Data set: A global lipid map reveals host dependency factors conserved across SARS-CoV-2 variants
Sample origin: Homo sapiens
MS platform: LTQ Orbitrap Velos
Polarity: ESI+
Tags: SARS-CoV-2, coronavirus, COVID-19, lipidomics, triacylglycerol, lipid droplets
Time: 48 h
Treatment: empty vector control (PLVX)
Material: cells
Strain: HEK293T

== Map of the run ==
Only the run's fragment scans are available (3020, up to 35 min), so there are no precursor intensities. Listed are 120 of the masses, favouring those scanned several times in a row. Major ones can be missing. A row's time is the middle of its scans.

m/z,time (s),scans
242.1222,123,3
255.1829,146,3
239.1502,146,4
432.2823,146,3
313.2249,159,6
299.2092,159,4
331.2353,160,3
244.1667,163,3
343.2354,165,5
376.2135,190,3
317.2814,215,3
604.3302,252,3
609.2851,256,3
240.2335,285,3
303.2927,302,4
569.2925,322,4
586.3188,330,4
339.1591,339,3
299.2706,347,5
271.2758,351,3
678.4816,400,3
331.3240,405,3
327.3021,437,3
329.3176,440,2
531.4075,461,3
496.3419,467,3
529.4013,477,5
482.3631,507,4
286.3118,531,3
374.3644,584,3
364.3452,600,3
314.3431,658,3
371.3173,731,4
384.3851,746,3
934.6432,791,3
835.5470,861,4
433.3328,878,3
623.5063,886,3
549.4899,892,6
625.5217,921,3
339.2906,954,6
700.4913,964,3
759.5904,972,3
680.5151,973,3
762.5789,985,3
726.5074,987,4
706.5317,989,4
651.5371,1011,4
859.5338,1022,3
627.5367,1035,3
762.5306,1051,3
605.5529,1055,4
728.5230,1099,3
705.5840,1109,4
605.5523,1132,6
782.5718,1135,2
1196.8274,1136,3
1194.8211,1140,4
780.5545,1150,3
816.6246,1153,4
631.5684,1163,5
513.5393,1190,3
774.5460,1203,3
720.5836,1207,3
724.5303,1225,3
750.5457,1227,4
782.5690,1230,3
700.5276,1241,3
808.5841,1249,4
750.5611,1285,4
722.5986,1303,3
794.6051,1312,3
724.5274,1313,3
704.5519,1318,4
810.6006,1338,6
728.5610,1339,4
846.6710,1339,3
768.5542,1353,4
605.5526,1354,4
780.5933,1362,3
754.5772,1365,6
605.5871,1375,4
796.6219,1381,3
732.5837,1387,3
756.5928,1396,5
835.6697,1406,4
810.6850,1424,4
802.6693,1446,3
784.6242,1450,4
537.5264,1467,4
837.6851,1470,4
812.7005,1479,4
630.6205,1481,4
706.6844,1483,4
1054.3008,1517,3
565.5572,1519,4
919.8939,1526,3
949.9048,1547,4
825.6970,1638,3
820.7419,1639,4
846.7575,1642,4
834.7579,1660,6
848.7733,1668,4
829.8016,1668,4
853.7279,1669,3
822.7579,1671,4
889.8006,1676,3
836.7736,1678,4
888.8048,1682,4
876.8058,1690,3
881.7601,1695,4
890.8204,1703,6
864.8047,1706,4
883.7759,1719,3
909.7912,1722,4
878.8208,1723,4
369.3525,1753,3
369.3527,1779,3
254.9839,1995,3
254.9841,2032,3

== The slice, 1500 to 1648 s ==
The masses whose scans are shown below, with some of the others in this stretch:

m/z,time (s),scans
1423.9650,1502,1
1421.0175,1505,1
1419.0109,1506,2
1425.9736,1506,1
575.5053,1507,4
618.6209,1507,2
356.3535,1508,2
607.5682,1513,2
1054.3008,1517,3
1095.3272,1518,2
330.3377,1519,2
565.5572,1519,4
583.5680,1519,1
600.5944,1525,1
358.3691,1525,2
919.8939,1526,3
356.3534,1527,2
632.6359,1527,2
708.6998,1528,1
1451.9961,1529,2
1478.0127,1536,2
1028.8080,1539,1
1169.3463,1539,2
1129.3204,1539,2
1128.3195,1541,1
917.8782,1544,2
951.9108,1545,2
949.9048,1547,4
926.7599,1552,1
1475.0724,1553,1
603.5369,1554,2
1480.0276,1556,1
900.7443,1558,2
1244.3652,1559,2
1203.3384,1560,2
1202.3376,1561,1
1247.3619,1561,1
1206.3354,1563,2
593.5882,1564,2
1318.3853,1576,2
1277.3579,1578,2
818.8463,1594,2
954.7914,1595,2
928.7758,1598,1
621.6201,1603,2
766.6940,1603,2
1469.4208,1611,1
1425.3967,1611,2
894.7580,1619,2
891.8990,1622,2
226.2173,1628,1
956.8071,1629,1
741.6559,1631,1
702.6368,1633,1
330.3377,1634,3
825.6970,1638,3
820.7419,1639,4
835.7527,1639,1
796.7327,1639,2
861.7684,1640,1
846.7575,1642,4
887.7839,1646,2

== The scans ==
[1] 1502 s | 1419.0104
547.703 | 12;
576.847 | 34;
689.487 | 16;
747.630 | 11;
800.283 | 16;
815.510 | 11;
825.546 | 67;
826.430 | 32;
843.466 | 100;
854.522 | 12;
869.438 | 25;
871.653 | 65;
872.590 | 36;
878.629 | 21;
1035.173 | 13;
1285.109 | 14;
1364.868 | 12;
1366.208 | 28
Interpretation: Best ion formula, uncertain: C77H146NO17P2+. A better scan would help confirm this. Some main peaks are unassigned, so the spectrum may be mixed.

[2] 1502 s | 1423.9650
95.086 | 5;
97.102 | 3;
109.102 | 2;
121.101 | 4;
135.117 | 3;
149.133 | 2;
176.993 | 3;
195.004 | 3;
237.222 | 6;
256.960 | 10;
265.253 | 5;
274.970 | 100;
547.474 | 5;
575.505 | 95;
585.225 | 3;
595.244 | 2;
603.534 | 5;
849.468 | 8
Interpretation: A weak lead: CL 68:4, C77H142O17P2, [M+Na]+. Confidence 0.53.
Peak assignments:
274.970: C3H10NaO9P2+
265.253: C18H33O+
256.960: C3H8NaO8P2+
237.222: C16H29O+
95.086: C7H11+

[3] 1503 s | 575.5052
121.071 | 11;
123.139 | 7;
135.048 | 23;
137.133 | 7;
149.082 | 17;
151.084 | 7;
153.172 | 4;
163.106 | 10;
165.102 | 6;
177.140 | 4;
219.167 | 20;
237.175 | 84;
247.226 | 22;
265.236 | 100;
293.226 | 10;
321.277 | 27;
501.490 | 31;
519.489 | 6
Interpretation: Best ion formula, uncertain: C37H67O4+. A better scan would help confirm this. Some main peaks are unassigned, so the spectrum may be mixed.

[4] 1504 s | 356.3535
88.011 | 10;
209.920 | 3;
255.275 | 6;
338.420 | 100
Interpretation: Composition C22H46NO2+; not identified further. Some main peaks are unassigned, so the spectrum may be mixed.

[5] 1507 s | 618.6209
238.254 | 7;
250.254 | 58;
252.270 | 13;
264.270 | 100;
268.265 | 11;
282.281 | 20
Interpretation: Cer 41:1;O2, C41H81NO3, [M+H-H2O]+; ceramide by its class-specific fragments.
Peak assignments:
282.281: C18H36NO+
268.265: C17H34NO+
264.270: C18H34N+
252.270: C17H34N+
250.254: C17H32N+
238.254: C16H32N+

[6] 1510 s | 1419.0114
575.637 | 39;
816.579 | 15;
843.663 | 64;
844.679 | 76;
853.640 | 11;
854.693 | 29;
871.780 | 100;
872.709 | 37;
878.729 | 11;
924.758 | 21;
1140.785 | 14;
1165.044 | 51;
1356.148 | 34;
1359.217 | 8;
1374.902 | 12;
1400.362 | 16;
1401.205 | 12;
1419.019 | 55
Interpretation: Appears at about the same time as scan 2, and the two masses fit one molecule, C77H142O17P2, as [M+Na]+ there and [M+NH4]+ here. That would make the ion C77H146NO17P2+.

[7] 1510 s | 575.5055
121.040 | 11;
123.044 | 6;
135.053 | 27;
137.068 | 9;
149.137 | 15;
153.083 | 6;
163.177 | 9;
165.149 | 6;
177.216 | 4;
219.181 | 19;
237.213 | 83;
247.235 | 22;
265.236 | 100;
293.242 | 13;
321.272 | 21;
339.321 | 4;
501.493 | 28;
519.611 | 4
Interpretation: Best ion formula, uncertain: C37H67O4+. A better scan would help confirm this. Some main peaks are unassigned, so the spectrum may be mixed.

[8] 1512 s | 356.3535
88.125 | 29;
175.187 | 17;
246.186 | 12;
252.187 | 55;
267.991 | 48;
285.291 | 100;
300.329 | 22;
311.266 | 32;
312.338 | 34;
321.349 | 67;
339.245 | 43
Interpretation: Composition C22H46NO2+; not identified further. Some main peaks are unassigned, so the spectrum may be mixed.

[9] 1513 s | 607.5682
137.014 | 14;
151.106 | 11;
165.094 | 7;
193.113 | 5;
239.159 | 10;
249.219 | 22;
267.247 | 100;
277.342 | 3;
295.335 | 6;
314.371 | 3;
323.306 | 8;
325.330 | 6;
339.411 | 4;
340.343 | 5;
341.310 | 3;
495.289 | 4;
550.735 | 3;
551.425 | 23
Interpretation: Composition C39H75O4+; not identified further. A better scan would help confirm this. Some main peaks are unassigned, so the spectrum may be mixed.

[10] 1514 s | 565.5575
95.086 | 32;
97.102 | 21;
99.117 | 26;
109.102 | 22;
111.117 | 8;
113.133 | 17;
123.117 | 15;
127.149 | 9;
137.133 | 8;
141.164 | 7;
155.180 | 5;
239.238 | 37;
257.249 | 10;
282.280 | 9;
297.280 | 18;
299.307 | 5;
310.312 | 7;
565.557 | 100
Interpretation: Best ion formula, uncertain: C37H73O3+. Another ion of the same compound would help confirm this. Confidence 0.56.
Peak assignments:
565.557: C37H73O3+ precursor
297.280: C19H37O2+
257.249: C16H33O2+
239.238: C16H31O+
155.180: C11H23+
141.164: C10H21+
137.133: C10H17+
127.149: C9H19+
123.117: C9H15+
113.133: C8H17+
111.117: C8H15+
109.102: C8H13+
99.117: C7H15+
97.102: C7H13+
95.086: C7H11+

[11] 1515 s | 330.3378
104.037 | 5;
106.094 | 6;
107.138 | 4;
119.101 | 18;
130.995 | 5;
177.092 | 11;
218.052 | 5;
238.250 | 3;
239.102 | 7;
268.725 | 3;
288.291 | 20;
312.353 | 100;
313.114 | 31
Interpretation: Composition C20H44NO2+; not identified further. Some main peaks are unassigned, so the spectrum may be mixed.

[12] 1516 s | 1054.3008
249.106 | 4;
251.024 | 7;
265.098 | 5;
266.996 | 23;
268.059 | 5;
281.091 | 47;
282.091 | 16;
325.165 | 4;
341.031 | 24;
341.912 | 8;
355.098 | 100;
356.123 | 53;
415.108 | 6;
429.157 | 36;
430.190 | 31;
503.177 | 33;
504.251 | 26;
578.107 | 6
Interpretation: Likely siloxane background ion. A better scan would help confirm this. Confidence 0.93.

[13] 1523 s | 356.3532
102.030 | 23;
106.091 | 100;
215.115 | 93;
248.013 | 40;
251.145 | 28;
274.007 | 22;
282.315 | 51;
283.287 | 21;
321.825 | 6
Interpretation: Best ion formula, uncertain: C22H46NO2+. Some main peaks are unassigned, so the spectrum may be mixed.

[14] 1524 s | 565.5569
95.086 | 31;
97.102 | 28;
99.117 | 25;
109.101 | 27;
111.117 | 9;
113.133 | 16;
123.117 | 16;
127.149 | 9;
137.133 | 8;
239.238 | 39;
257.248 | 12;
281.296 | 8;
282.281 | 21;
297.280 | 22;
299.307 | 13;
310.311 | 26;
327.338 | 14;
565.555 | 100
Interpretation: Low-mass fragments fit 137.133 C10H17+, 127.149 C9H19+, 123.117 C9H15+, 113.133 C8H17+, 111.117 C8H15+, 109.101 C8H13+, 99.117 C7H15+, 97.102 C7H13+, 95.086 C7H11+. Formula candidates: C37H73O3+ 0.38.

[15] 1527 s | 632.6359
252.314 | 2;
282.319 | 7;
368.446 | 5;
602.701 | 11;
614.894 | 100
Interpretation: Likely inorganic or metal-containing ion. Confidence 0.80.

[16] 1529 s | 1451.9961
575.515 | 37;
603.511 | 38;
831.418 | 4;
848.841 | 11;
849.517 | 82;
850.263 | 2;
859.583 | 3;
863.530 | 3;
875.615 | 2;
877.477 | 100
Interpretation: Best ion formula, uncertain: C79H146NaO17P2+. A better scan would help confirm this. Some main peaks are unassigned, so the spectrum may be mixed.

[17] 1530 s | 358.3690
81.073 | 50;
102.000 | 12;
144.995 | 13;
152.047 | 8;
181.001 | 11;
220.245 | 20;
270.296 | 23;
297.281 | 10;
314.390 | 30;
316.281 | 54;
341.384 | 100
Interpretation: Best ion formula, uncertain: C22H48NO2+.

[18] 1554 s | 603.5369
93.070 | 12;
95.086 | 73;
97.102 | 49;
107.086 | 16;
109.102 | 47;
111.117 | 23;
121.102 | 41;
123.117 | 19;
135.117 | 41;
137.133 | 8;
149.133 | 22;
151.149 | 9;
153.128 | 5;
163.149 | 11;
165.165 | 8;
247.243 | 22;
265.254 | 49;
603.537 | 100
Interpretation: Composition C39H71O4+; not identified further. Confidence 1.00. Class: Glycerolipids.
Peak assignments:
603.537: C39H71O4+ precursor
265.254: C18H33O+
247.243: C18H31+
165.165: C12H21+
163.149: C12H19+
153.128: C10H17O+
151.149: C11H19+
149.133: C11H17+
137.133: C10H17+
135.117: C10H15+
123.117: C9H15+
121.102: C9H13+
111.117: C8H15+
109.102: C8H13+
107.086: C8H11+
97.102: C7H13+
95.086: C7H11+
93.070: C7H9+

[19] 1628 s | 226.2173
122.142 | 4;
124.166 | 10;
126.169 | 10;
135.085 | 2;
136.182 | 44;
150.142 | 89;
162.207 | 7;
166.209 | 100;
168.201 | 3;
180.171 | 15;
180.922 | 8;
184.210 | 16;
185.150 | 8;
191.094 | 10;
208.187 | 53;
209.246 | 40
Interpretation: Best ion formula, uncertain: C14H28NO+. A better scan would help confirm this. Some main peaks are unassigned, so the spectrum may be mixed.

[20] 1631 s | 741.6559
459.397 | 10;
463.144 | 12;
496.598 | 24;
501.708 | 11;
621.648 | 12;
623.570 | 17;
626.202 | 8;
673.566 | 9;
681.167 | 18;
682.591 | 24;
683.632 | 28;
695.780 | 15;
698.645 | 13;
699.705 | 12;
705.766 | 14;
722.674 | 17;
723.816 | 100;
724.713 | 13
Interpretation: Best ion formula, uncertain: C44H89N2O4S+. Another ion of the same compound would help confirm this.

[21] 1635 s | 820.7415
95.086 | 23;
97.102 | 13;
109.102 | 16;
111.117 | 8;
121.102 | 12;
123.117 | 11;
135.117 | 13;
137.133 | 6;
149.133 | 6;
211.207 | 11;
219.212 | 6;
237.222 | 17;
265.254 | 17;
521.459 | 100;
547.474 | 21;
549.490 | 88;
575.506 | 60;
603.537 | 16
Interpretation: Level 3: TG 48:2 | C51H94O6 | [M+NH4]+.
Peak assignments:
603.537: C39H71O4+
575.506: C37H67O4+
549.490: C35H65O4+
547.474: C35H63O4+
521.459: C33H61O4+
265.254: C18H33O+
237.222: C16H29O+
219.212: C16H27+
211.207: C14H27O+
149.133: C11H17+
137.133: C10H17+
135.117: C10H15+
123.117: C9H15+
121.102: C9H13+
111.117: C8H15+
109.102: C8H13+
97.102: C7H13+
95.086: C7H11+

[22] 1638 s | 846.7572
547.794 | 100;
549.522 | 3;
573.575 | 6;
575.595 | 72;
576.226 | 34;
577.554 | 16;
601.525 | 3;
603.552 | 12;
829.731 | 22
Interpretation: Best ion formula, uncertain: C53H100NO6+. A better scan would help confirm this. Some main peaks are unassigned, so the spectrum may be mixed.

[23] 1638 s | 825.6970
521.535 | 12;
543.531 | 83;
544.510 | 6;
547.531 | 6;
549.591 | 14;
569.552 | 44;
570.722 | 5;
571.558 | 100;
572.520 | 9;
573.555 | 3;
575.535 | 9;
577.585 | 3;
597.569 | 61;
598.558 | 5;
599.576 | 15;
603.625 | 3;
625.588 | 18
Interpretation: Comes out with scan 21, and together they fit one molecule, C51H94O6, as [M+NH4]+ there and [M+Na]+ here. The ion is then C51H94NaO6+.

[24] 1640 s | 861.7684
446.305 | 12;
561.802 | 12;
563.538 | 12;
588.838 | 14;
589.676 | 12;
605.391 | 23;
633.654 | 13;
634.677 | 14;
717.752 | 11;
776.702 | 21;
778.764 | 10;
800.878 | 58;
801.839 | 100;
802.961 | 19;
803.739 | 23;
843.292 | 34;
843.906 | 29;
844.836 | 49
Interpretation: Best ion formula, uncertain: C53H101N2O6+. Another ion of the same compound would help confirm this.

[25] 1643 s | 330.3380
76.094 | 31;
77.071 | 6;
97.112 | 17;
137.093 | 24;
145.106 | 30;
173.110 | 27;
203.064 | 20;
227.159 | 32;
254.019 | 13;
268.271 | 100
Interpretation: Best ion formula, uncertain: C20H44NO2+. Some main peaks are unassigned, so the spectrum may be mixed.

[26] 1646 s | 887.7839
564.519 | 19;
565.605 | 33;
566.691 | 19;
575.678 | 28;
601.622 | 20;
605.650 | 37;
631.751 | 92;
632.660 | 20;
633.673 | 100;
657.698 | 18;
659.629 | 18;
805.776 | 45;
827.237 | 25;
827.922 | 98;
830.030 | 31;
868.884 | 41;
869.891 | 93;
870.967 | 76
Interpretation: Composition C55H103N2O6+; not identified further. Another ion of the same compound would help confirm this.

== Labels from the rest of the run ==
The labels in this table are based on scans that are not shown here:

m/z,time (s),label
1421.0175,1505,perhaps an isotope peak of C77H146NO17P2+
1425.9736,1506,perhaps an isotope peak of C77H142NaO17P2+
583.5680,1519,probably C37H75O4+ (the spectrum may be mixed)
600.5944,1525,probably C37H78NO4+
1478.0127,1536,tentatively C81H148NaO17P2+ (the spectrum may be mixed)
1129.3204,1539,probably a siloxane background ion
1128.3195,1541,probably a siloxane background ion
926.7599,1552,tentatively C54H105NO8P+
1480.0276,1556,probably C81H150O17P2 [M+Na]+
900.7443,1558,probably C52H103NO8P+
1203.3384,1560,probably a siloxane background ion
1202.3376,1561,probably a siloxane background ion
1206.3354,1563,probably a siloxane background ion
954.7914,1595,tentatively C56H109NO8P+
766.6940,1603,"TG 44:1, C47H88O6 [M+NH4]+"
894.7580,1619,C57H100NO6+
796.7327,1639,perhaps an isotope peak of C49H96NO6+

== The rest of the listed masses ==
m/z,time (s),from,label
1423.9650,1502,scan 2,"tentatively CL 68:4, C77H142O17P2 [M+Na]+"
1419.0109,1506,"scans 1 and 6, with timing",probably [M+NH4]+ of the molecule that gives 1423.9650 (tentatively CL 68:4)
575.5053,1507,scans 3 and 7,tentatively C37H67O4+ (the spectrum may be mixed)
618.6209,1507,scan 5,"Cer 41:1;O2, C41H81NO3 [M+H-H2O]+"
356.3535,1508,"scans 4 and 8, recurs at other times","probably C22H46NO2+ (the spectrum may be mixed) (perhaps background, or a peak's tail)"
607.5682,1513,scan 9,probably C39H75O4+ (the spectrum may be mixed)
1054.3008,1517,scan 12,probably a siloxane background ion
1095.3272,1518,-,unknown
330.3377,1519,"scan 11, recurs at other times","probably C20H44NO2+ (the spectrum may be mixed) (perhaps background, or a peak's tail)"
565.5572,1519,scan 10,tentatively C37H73O3+
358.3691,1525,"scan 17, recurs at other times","tentatively C22H48NO2+ (perhaps background, or a peak's tail)"
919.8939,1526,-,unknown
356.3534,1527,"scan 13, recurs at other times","tentatively C22H46NO2+ (the spectrum may be mixed) (perhaps background, or a peak's tail)"
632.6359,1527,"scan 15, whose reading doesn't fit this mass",unknown
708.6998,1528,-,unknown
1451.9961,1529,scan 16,tentatively C79H146NaO17P2+ (the spectrum may be mixed)
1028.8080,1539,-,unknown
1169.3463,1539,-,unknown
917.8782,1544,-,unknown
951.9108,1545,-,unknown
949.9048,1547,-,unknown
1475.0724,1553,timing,probably [M+NH4]+ of the molecule that gives 1480.0276 (C81H150O17P2)
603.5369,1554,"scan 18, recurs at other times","C39H71O4+ (perhaps background, or a peak's tail)"
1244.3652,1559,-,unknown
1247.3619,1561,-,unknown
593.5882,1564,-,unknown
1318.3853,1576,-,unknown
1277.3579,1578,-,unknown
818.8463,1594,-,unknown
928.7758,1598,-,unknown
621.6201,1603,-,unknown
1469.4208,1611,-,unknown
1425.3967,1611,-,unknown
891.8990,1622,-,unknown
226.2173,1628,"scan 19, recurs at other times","tentatively C14H28NO+ (the spectrum may be mixed) (perhaps background, or a peak's tail)"
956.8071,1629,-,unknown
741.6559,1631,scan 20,tentatively C44H89N2O4S+
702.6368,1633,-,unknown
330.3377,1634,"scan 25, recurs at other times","tentatively C20H44NO2+ (the spectrum may be mixed) (perhaps background, or a peak's tail)"
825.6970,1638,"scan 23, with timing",probably [M+Na]+ of the molecule that gives 820.7419 (TG 48:2)
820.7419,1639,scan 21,"TG 48:2, C51H94O6 [M+NH4]+"
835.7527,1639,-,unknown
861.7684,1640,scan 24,tentatively C53H101N2O6+
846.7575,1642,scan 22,tentatively C53H100NO6+ (the spectrum may be mixed)
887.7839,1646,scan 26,probably C55H103N2O6+

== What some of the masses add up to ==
- At 1502 s, 2 masses probably come from one molecule, tentatively CL 68:4 (C77H142O17P2): 1423.9650 [M+Na]+ and 1419.0109 [M+NH4]+.
- At 1556 s, 2 masses probably come from one molecule, C81H150O17P2: 1480.0276 [M+Na]+ and 1475.0724 [M+NH4]+.
- At 1639 s, 2 masses probably come from one molecule, TG 48:2 (C51H94O6): 820.7419 [M+NH4]+ and 825.6970 [M+Na]+.